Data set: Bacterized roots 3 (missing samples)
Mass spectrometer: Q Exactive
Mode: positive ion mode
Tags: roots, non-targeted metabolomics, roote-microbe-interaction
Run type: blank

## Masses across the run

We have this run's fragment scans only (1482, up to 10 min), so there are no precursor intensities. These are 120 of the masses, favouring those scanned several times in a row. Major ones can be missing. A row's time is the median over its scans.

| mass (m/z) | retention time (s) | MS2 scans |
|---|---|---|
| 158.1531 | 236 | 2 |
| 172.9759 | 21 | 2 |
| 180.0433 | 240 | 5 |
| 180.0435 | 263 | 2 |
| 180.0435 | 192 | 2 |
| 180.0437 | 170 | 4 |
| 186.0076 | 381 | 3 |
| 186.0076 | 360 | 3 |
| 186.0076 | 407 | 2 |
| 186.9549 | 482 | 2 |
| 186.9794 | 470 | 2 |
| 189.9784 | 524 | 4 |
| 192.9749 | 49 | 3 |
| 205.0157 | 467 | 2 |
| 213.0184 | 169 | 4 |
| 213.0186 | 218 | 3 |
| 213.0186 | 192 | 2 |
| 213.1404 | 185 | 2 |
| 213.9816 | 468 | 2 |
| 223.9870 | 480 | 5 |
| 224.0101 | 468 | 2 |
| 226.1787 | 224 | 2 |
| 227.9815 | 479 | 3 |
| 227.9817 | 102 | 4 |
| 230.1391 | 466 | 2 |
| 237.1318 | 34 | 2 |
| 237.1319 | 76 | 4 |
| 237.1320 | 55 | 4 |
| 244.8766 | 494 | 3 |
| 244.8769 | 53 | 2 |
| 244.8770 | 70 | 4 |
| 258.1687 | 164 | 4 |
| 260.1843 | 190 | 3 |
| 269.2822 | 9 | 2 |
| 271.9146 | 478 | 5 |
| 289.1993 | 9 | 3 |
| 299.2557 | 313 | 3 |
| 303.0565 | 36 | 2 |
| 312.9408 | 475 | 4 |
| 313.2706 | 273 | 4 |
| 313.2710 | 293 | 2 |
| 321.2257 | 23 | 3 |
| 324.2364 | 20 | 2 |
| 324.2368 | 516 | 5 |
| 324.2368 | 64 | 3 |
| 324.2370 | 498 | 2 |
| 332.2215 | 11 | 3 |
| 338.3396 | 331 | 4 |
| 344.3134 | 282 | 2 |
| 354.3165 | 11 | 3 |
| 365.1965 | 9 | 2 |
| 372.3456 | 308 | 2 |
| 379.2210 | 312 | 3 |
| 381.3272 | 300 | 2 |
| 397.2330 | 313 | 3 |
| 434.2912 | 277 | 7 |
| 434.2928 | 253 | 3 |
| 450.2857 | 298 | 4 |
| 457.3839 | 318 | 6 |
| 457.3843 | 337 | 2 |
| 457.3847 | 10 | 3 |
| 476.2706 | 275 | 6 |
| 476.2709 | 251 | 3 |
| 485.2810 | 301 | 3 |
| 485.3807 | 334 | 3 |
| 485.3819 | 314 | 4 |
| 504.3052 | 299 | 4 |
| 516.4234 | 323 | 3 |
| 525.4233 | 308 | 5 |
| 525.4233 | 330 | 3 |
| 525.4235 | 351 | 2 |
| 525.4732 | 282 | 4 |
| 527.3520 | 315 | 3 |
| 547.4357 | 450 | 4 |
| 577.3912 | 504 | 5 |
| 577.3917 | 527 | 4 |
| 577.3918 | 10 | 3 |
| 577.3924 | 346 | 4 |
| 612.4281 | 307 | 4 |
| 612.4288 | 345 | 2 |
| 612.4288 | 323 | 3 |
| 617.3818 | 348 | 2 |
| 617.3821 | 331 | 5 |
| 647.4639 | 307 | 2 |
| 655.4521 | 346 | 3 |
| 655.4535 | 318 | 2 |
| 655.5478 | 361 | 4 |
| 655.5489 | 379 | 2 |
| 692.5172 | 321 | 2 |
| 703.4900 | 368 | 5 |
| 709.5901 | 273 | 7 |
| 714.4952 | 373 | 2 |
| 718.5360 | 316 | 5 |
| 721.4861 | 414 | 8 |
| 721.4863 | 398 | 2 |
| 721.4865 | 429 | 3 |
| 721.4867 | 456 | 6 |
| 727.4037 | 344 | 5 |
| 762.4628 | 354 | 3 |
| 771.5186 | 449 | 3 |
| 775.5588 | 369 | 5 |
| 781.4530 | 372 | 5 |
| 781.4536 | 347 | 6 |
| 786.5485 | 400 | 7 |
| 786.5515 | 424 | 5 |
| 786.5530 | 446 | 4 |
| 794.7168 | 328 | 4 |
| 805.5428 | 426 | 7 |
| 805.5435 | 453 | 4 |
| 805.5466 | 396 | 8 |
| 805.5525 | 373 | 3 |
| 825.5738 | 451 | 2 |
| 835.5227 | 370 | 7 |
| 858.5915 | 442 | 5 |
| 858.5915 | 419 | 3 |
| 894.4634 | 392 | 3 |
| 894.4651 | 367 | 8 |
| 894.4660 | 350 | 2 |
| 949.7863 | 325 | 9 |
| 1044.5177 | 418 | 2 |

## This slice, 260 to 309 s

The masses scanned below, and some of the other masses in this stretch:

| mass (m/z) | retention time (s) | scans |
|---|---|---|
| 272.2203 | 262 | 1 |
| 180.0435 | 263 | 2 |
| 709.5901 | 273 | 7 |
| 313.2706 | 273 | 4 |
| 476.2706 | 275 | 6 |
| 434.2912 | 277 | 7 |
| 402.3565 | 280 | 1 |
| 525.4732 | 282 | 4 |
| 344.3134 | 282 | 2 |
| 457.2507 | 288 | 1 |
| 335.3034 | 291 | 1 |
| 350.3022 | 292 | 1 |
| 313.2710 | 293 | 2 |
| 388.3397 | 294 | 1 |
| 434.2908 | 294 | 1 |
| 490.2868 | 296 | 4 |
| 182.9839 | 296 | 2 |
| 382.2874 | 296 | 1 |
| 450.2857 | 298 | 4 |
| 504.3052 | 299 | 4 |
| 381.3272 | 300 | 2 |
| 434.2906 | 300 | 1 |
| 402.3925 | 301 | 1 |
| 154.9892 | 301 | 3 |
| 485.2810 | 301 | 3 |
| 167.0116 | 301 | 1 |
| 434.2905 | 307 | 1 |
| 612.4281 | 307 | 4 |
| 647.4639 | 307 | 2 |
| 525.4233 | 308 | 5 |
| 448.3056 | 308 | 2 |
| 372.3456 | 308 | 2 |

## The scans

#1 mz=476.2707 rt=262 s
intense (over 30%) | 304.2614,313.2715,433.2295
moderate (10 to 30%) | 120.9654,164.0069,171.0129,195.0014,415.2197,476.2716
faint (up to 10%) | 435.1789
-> Tentative: LPE 16:0 (C21H44NO7P, [M+Na]+).
Fragment ions:
  m/z 164.0069 C2H8NNaO4P+
  m/z 195.0014 C3H9NaO6P+
  m/z 313.2715 C19H37O3+
  m/z 415.2197 C19H37NaO6P+
  m/z 433.2295 C19H39NaO7P+
  m/z 476.2716 C21H44NNaO7P+ (precursor)

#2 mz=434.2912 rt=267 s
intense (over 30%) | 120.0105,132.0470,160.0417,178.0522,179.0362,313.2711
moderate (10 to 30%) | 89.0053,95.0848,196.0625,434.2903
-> Ion C22H44NO5S+, likely [M+H]+ of C22H43NO5S; structure open. Estimated probability 0.99. Likely class: Carboxylic acids and derivatives.
Structure candidates for C22H43NO5S [M+H]+, most likely first:
  CCCCCCCCCCCCCCCC(=O)NC(CSCC(O)CO)C(=O)O 0.14
  CCCCCCCCCCCCCCCC(=O)OCC(O)CSCC(N)C(=O)O (in silico) 0.12
  something else 0.74
Fragment ions:
  m/z 89.0053 C3H5OS+
  m/z 95.0848 C7H11+
  m/z 120.0105 C3H6NO2S+
  m/z 132.0470 C5H10NOS+
  m/z 160.0417 C6H10NO2S+
  m/z 178.0522 C6H12NO3S+
  m/z 179.0362 C6H11O4S+
  m/z 196.0625 C6H14NO4S+
  m/z 313.2711 C19H37O3+
  m/z 434.2903 C22H44NO5S+ (precursor)

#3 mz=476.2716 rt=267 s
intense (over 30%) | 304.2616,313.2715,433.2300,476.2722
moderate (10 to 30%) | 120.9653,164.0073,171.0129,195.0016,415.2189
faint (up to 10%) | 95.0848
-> Level 3: C21H44NO7P | [M+Na]+ | LPE 16:0 or isomer.
Fragment ions:
  m/z 164.0073 C2H8NNaO4P+
  m/z 195.0016 C3H9NaO6P+
  m/z 313.2715 C19H37O3+
  m/z 415.2189 C19H37NaO6P+
  m/z 433.2300 C19H39NaO7P+
  m/z 476.2722 C21H44NNaO7P+ (precursor)

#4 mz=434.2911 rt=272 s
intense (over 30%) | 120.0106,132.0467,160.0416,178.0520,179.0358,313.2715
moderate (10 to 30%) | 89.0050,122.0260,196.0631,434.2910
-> Ion C22H44NO5S+, likely [M+H]+ of C22H43NO5S; structure open. Estimated probability 0.99. Likely class: Carboxylic acids and derivatives.
Structure candidates for C22H43NO5S [M+H]+, most likely first:
  CCCCCCCCCCCCCCCC(=O)NC(CSCC(O)CO)C(=O)O 0.14
  CCCCCCCCCCCCCCCC(=O)OCC(O)CSCC(N)C(=O)O (in silico) 0.12
  something else 0.74
Fragment ions:
  m/z 89.0050 C3H5OS+
  m/z 120.0106 C3H6NO2S+
  m/z 122.0260 C3H8NO2S+
  m/z 132.0467 C5H10NOS+
  m/z 160.0416 C6H10NO2S+
  m/z 178.0520 C6H12NO3S+
  m/z 179.0358 C6H11O4S+
  m/z 196.0631 C6H14NO4S+
  m/z 313.2715 C19H37O3+
  m/z 434.2910 C22H44NO5S+ (precursor)

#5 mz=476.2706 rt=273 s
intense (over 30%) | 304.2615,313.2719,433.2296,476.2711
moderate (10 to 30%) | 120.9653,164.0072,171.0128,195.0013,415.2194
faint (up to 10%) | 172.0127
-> C21H44NO7P, [M+Na]+: LPE 16:0 or an isomer (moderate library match).
Fragment ions:
  m/z 164.0072 C2H8NNaO4P+
  m/z 195.0013 C3H9NaO6P+
  m/z 313.2719 C19H37O3+
  m/z 415.2194 C19H37NaO6P+
  m/z 433.2296 C19H39NaO7P+
  m/z 476.2711 C21H44NNaO7P+ (precursor)

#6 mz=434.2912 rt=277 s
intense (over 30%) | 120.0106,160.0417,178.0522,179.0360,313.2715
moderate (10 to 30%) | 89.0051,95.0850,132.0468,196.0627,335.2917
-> Ion C22H44NO5S+, likely [M+H]+ of C22H43NO5S; structure open. Estimated probability 0.99.
Structure candidates for C22H43NO5S [M+H]+, most likely first:
  CCCCCCCCCCCCCCCC(=O)NC(CSCC(O)CO)C(=O)O 0.14
  CCCCCCCCCCCCCCCC(=O)OCC(O)CSCC(N)C(=O)O (in silico) 0.12
  something else 0.74
Fragment ions:
  m/z 89.0051 C3H5OS+
  m/z 95.0850 C7H11+
  m/z 120.0106 C3H6NO2S+
  m/z 132.0468 C5H10NOS+
  m/z 160.0417 C6H10NO2S+
  m/z 178.0522 C6H12NO3S+
  m/z 179.0360 C6H11O4S+
  m/z 196.0627 C6H14NO4S+
  m/z 313.2715 C19H37O3+
  m/z 335.2917 C22H39O2+

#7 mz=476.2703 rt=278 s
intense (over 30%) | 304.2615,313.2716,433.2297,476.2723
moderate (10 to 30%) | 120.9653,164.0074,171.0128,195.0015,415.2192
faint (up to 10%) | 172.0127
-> Tentative: LPE 16:0 (C21H44NO7P, [M+Na]+). Branching and the place of the chain on the backbone are not determined.
Fragment ions:
  m/z 164.0074 C2H8NNaO4P+
  m/z 195.0015 C3H9NaO6P+
  m/z 313.2716 C19H37O3+
  m/z 415.2192 C19H37NaO6P+
  m/z 433.2297 C19H39NaO7P+
  m/z 476.2723 C21H44NNaO7P+ (precursor)

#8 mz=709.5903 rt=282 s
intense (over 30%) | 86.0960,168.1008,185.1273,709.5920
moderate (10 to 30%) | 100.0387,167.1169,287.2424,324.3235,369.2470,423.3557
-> By mass alone: 167.1169 C9H15N2O+, 100.0387 C4H6NO2+, 86.0960 C5H12N+. Possible markers: 86.0960 (leucine or isoleucine immonium). Formula: undetermined. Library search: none.

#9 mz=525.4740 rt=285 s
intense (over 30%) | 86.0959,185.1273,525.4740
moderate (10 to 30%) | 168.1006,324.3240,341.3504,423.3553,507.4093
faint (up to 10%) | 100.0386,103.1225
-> By mass alone: 103.1225 C5H15N2+, 100.0386 C4H6NO2+, 86.0959 C5H12N+. Possible markers: 86.0959 (leucine or isoleucine immonium). Formula: undetermined. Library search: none.

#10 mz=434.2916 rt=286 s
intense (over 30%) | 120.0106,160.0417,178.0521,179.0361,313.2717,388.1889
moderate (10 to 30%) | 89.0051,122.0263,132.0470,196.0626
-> Ion C22H44NO5S+, likely [M+H]+ of C22H43NO5S; structure open. Estimated probability 0.98. Likely class: Carboxylic acids and derivatives.
Structure candidates for C22H43NO5S [M+H]+, most likely first:
  CCCCCCCCCCCCCCCC(=O)NC(CSCC(O)CO)C(=O)O 0.14
  CCCCCCCCCCCCCCCC(=O)OCC(O)CSCC(N)C(=O)O (in silico) 0.12
  something else 0.74
Fragment ions:
  m/z 89.0051 C3H5OS+
  m/z 120.0106 C3H6NO2S+
  m/z 122.0263 C3H8NO2S+
  m/z 132.0470 C5H10NOS+
  m/z 160.0417 C6H10NO2S+
  m/z 178.0521 C6H12NO3S+
  m/z 179.0361 C6H11O4S+
  m/z 196.0626 C6H14NO4S+
  m/z 313.2717 C19H37O3+

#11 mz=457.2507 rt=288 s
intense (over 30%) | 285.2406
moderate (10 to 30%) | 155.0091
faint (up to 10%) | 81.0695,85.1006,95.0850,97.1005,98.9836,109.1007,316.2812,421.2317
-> Likely the lipid LPG 14:0 (C20H41O9P, [M+H]+). Estimated probability 0.83.
Fragment ions:
  m/z 81.0695 C6H9+
  m/z 85.1006 C6H13+
  m/z 95.0850 C7H11+
  m/z 97.1005 C7H13+
  m/z 98.9836 H4O4P+
  m/z 109.1007 C8H13+
  m/z 155.0091 C3H8O5P+
  m/z 285.2406 C17H33O3+
  m/z 421.2317 C20H38O7P+

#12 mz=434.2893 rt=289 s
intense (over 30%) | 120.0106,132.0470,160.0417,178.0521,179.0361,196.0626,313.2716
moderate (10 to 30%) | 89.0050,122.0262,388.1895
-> Ion C22H44NO5S+, likely [M+H]+ of C22H43NO5S; structure open. Estimated probability 0.98.
Structure candidates for C22H43NO5S [M+H]+, most likely first:
  CCCCCCCCCCCCCCCC(=O)NC(CSCC(O)CO)C(=O)O 0.14
  CCCCCCCCCCCCCCCC(=O)OCC(O)CSCC(N)C(=O)O (in silico) 0.12
  something else 0.74
Fragment ions:
  m/z 89.0050 C3H5OS+
  m/z 120.0106 C3H6NO2S+
  m/z 122.0262 C3H8NO2S+
  m/z 132.0470 C5H10NOS+
  m/z 160.0417 C6H10NO2S+
  m/z 178.0521 C6H12NO3S+
  m/z 179.0361 C6H11O4S+
  m/z 196.0626 C6H14NO4S+
  m/z 313.2716 C19H37O3+

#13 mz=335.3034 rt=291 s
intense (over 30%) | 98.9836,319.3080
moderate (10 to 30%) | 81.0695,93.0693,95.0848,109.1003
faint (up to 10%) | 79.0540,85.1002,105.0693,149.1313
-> By mass alone: 149.1313 C11H17+, 109.1003 C8H13+, 105.0693 C8H9+, 95.0848 C7H11+, 93.0693 C7H9+, 85.1002 C6H13+, 81.0695 C6H9+, 79.0540 C6H7+. Formula: undetermined. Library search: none.

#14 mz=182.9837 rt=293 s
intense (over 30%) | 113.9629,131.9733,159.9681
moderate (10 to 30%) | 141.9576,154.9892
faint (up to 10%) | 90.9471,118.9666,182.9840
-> Reads as inorganic or metal-containing ion. Estimated probability 0.80.

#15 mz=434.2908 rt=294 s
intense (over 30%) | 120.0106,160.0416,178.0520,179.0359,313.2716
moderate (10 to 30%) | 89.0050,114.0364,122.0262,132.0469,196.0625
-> Ion C22H44NO5S+, likely [M+H]+ of C22H43NO5S; structure open. Estimated probability 0.99. Likely class: Carboxylic acids and derivatives.
Structure candidates for C22H43NO5S [M+H]+, most likely first:
  CCCCCCCCCCCCCCCC(=O)NC(CSCC(O)CO)C(=O)O 0.14
  CCCCCCCCCCCCCCCC(=O)OCC(O)CSCC(N)C(=O)O (in silico) 0.12
  something else 0.74
Fragment ions:
  m/z 89.0050 C3H5OS+
  m/z 114.0364 C5H8NS+
  m/z 120.0106 C3H6NO2S+
  m/z 122.0262 C3H8NO2S+
  m/z 132.0469 C5H10NOS+
  m/z 160.0416 C6H10NO2S+
  m/z 178.0520 C6H12NO3S+
  m/z 179.0359 C6H11O4S+
  m/z 196.0625 C6H14NO4S+
  m/z 313.2716 C19H37O3+

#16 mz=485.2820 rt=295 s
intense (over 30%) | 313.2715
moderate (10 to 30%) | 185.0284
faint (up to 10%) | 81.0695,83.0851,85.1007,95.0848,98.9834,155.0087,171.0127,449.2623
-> A weak lead: LPG 16:0, C22H45O9P, [M+H]+. Estimated probability 0.69.
Fragment ions:
  m/z 81.0695 C6H9+
  m/z 83.0851 C6H11+
  m/z 85.1007 C6H13+
  m/z 95.0848 C7H11+
  m/z 98.9834 H4O4P+
  m/z 155.0087 C3H8O5P+
  m/z 313.2715 C19H37O3+
  m/z 449.2623 C22H42O7P+

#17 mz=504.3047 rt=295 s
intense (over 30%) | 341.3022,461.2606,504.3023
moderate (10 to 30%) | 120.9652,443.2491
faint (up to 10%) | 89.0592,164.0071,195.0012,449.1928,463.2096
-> [M+Na]+ of C23H48NO7P. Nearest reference: LPE 18:0; the fit is partial.
Fragment ions:
  m/z 164.0071 C2H8NNaO4P+
  m/z 195.0012 C3H9NaO6P+
  m/z 341.3022 C21H41O3+
  m/z 443.2491 C21H41NaO6P+
  m/z 461.2606 C21H43NaO7P+
  m/z 504.3023 C23H48NNaO7P+ (precursor)

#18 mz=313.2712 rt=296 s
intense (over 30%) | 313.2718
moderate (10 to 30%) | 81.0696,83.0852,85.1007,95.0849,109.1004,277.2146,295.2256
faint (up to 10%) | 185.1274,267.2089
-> By mass alone: 109.1004 C8H13+, 95.0849 C7H11+, 85.1007 C6H13+, 83.0852 C6H11+, 81.0696 C6H9+. Formula: undetermined. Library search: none.

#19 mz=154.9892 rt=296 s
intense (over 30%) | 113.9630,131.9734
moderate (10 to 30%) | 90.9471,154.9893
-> Probably not a sample metabolite as such: iron adduct ion, FeC4H7N2O+. Estimated probability 0.92.

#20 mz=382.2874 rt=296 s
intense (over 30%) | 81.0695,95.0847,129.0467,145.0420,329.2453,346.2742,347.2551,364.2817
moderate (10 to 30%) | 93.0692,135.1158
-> By mass alone: 135.1158 C10H15+, 95.0847 C7H11+, 93.0692 C7H9+, 81.0695 C6H9+. Formula: undetermined. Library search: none.

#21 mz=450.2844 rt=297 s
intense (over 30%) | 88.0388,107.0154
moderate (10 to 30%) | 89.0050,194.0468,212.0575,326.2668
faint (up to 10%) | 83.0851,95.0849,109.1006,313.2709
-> Ion formula probably C22H44NO6S+. Estimated probability 0.72.
Fragment ions:
  m/z 83.0851 C6H11+
  m/z 88.0388 C3H6NO2+
  m/z 89.0050 C3H5OS+
  m/z 95.0849 C7H11+
  m/z 107.0154 C3H7O2S+
  m/z 109.1006 C8H13+
  m/z 194.0468 C6H12NO4S+
  m/z 212.0575 C6H14NO5S+
  m/z 313.2709 C19H37O3+
  m/z 326.2668 C19H36NO3+

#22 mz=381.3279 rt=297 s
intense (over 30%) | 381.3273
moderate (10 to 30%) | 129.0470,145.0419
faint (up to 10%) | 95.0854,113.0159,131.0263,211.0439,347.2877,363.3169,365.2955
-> Mass differences fit H2O to 363.3169. By mass alone: 95.0854 C7H11+. Formula: undetermined. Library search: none.

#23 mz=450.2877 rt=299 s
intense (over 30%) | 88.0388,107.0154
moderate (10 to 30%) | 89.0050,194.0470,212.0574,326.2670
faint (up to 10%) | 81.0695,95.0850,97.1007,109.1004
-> Ion formula probably C22H44NO6S+. Estimated probability 0.72.
Fragment ions:
  m/z 81.0695 C6H9+
  m/z 88.0388 C3H6NO2+
  m/z 89.0050 C3H5OS+
  m/z 95.0850 C7H11+
  m/z 97.1007 C7H13+
  m/z 107.0154 C3H7O2S+
  m/z 109.1004 C8H13+
  m/z 194.0470 C6H12NO4S+
  m/z 212.0574 C6H14NO5S+
  m/z 326.2670 C19H36NO3+

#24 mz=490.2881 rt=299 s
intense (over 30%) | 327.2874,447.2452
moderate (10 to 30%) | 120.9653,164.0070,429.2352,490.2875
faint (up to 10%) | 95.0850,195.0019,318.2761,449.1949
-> A weak lead: LPE 17:0, C22H46NO7P, [M+Na]+. Estimated probability 0.95.
Fragment ions:
  m/z 95.0850 C7H11+
  m/z 164.0070 C2H8NNaO4P+
  m/z 195.0019 C3H9NaO6P+
  m/z 318.2761 C21H36NO+
  m/z 327.2874 C20H39O3+
  m/z 429.2352 C20H39NaO6P+
  m/z 447.2452 C20H41NaO7P+
  m/z 490.2875 C22H46NNaO7P+ (precursor)

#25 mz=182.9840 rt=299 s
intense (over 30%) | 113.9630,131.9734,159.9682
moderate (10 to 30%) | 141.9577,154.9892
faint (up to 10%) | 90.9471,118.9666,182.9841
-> Reads as inorganic or metal-containing ion. Estimated probability 0.80.

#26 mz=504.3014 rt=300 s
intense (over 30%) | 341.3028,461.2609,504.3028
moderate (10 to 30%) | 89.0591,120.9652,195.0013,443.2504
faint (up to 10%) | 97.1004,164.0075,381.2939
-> Level 3: C23H48NO7P | [M+Na]+ | LPE 18:0 or isomer.
Fragment ions:
  m/z 97.1004 C7H13+
  m/z 164.0075 C2H8NNaO4P+
  m/z 195.0013 C3H9NaO6P+
  m/z 341.3028 C21H41O3+
  m/z 381.2939 C21H42NaO4+
  m/z 443.2504 C21H41NaO6P+
  m/z 461.2609 C21H43NaO7P+
  m/z 504.3028 C23H48NNaO7P+ (precursor)

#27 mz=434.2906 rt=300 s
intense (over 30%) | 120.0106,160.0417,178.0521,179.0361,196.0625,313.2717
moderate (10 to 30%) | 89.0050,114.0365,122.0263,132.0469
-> Ion C22H44NO5S+, likely [M+H]+ of C22H43NO5S; structure open. Estimated probability 0.99. Likely class: Carboxylic acids and derivatives.
Structure candidates for C22H43NO5S [M+H]+, most likely first:
  CCCCCCCCCCCCCCCC(=O)NC(CSCC(O)CO)C(=O)O 0.14
  CCCCCCCCCCCCCCCC(=O)OCC(O)CSCC(N)C(=O)O (in silico) 0.12
  something else 0.74
Fragment ions:
  m/z 89.0050 C3H5OS+
  m/z 114.0365 C5H8NS+
  m/z 120.0106 C3H6NO2S+
  m/z 122.0263 C3H8NO2S+
  m/z 132.0469 C5H10NOS+
  m/z 160.0417 C6H10NO2S+
  m/z 178.0521 C6H12NO3S+
  m/z 179.0361 C6H11O4S+
  m/z 196.0625 C6H14NO4S+
  m/z 313.2717 C19H37O3+

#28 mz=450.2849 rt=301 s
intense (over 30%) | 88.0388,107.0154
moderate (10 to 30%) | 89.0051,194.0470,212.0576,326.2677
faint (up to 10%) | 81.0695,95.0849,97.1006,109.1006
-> Ion formula probably C22H44NO6S+. Estimated probability 0.72.
Fragment ions:
  m/z 81.0695 C6H9+
  m/z 88.0388 C3H6NO2+
  m/z 89.0051 C3H5OS+
  m/z 95.0849 C7H11+
  m/z 97.1006 C7H13+
  m/z 107.0154 C3H7O2S+
  m/z 109.1006 C8H13+
  m/z 194.0470 C6H12NO4S+
  m/z 212.0576 C6H14NO5S+
  m/z 326.2677 C19H36NO3+

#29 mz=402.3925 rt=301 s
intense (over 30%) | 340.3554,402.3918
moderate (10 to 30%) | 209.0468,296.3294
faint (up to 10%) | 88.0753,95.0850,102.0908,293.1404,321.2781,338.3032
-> Ion formula probably C24H52NO3+. Estimated probability 0.53.
Fragment ions:
  m/z 88.0753 C4H10NO+
  m/z 95.0850 C7H11+
  m/z 102.0908 C5H12NO+
  m/z 296.3294 C20H42N+
  m/z 340.3554 C22H46NO+
  m/z 402.3918 C24H52NO3+ (precursor)

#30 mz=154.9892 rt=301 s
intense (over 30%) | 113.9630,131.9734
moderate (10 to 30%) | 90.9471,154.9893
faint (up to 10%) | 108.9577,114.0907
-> Reads as inorganic or metal-containing ion. Estimated probability 0.80.

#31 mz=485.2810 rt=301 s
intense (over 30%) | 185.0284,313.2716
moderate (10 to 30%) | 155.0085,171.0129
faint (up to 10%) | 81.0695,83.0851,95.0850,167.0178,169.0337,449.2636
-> By mass alone: 95.0850 C7H11+, 83.0851 C6H11+, 81.0695 C6H9+. Formula: undetermined. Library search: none.

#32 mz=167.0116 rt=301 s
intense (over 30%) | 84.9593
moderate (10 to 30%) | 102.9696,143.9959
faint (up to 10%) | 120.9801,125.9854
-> Reads as inorganic or metal-containing ion. Estimated probability 0.80.

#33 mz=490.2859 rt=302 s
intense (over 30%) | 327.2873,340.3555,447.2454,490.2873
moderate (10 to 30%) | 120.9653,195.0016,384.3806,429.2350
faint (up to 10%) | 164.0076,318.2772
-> A weak lead: LPE 17:0, C22H46NO7P, [M+Na]+. Estimated probability 0.92.
Fragment ions:
  m/z 164.0076 C2H8NNaO4P+
  m/z 195.0016 C3H9NaO6P+
  m/z 318.2772 C21H36NO+
  m/z 327.2873 C20H39O3+
  m/z 429.2350 C20H39NaO6P+
  m/z 447.2454 C20H41NaO7P+
  m/z 490.2873 C22H46NNaO7P+ (precursor)

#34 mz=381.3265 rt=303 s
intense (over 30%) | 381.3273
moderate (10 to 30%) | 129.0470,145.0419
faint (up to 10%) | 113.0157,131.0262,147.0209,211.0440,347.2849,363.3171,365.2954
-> Mass differences fit H2O to 363.3171. Formula: undetermined. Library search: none.

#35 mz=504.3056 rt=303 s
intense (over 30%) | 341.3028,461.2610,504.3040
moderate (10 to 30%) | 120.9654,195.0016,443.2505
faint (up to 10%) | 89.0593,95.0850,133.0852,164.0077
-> Ion formula probably C25H47NO7P+. The call may need more than this one scan. Some main peaks are unassigned, so the spectrum may be mixed.

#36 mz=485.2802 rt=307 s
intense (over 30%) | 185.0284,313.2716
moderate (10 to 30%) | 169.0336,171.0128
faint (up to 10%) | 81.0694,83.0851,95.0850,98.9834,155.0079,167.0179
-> By mass alone: 95.0850 C7H11+, 83.0851 C6H11+, 81.0694 C6H9+. Formula: undetermined. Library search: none.

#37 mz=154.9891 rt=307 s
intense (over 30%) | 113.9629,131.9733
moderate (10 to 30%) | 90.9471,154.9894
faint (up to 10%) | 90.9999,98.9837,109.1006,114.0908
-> Reads as inorganic or metal-containing ion. Estimated probability 0.80.

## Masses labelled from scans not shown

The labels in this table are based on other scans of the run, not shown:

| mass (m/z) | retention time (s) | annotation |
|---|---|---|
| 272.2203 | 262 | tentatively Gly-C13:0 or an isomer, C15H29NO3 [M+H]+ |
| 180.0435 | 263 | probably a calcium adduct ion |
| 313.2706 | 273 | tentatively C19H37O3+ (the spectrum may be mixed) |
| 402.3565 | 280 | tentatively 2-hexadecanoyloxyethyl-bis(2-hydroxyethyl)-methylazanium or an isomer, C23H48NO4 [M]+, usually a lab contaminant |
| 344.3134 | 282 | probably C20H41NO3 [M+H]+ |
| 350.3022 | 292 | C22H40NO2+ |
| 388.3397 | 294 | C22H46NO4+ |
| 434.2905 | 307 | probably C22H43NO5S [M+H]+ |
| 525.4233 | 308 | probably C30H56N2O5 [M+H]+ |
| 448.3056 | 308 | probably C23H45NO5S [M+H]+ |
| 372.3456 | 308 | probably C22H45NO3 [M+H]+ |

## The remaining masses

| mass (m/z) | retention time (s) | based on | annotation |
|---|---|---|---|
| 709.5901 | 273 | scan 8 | unknown |
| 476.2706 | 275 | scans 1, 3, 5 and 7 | tentatively LPE 16:0 or an isomer, C21H44NO7P [M+Na]+ |
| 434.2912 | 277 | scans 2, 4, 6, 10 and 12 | probably C22H43NO5S [M+H]+ |
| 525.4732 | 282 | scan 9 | unknown |
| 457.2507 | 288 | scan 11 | likely LPG 14:0, C20H41O9P [M+H]+ |
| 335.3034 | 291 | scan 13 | unknown |
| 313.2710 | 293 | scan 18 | unknown |
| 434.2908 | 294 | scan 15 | probably C22H43NO5S [M+H]+ |
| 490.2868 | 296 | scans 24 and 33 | tentatively LPE 17:0, C22H46NO7P [M+Na]+ |
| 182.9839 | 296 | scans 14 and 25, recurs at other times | probably an inorganic or metal-containing ion (perhaps background, or a peak's tail) |
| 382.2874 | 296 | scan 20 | unknown |
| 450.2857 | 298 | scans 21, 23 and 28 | tentatively C22H44NO6S+ |
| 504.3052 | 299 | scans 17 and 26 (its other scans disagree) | tentatively LPE 18:0 or an isomer, C23H48NO7P [M+Na]+ |
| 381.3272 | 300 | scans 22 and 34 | unknown |
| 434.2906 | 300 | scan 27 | probably C22H43NO5S [M+H]+ |
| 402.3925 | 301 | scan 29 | tentatively C24H52NO3+ |
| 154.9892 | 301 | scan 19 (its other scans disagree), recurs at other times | probably an iron adduct ion (perhaps background, or a peak's tail) |
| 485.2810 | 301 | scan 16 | tentatively LPG 16:0, C22H45O9P [M+H]+ |
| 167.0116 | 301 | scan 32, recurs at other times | probably an inorganic or metal-containing ion (perhaps background, or a peak's tail) |
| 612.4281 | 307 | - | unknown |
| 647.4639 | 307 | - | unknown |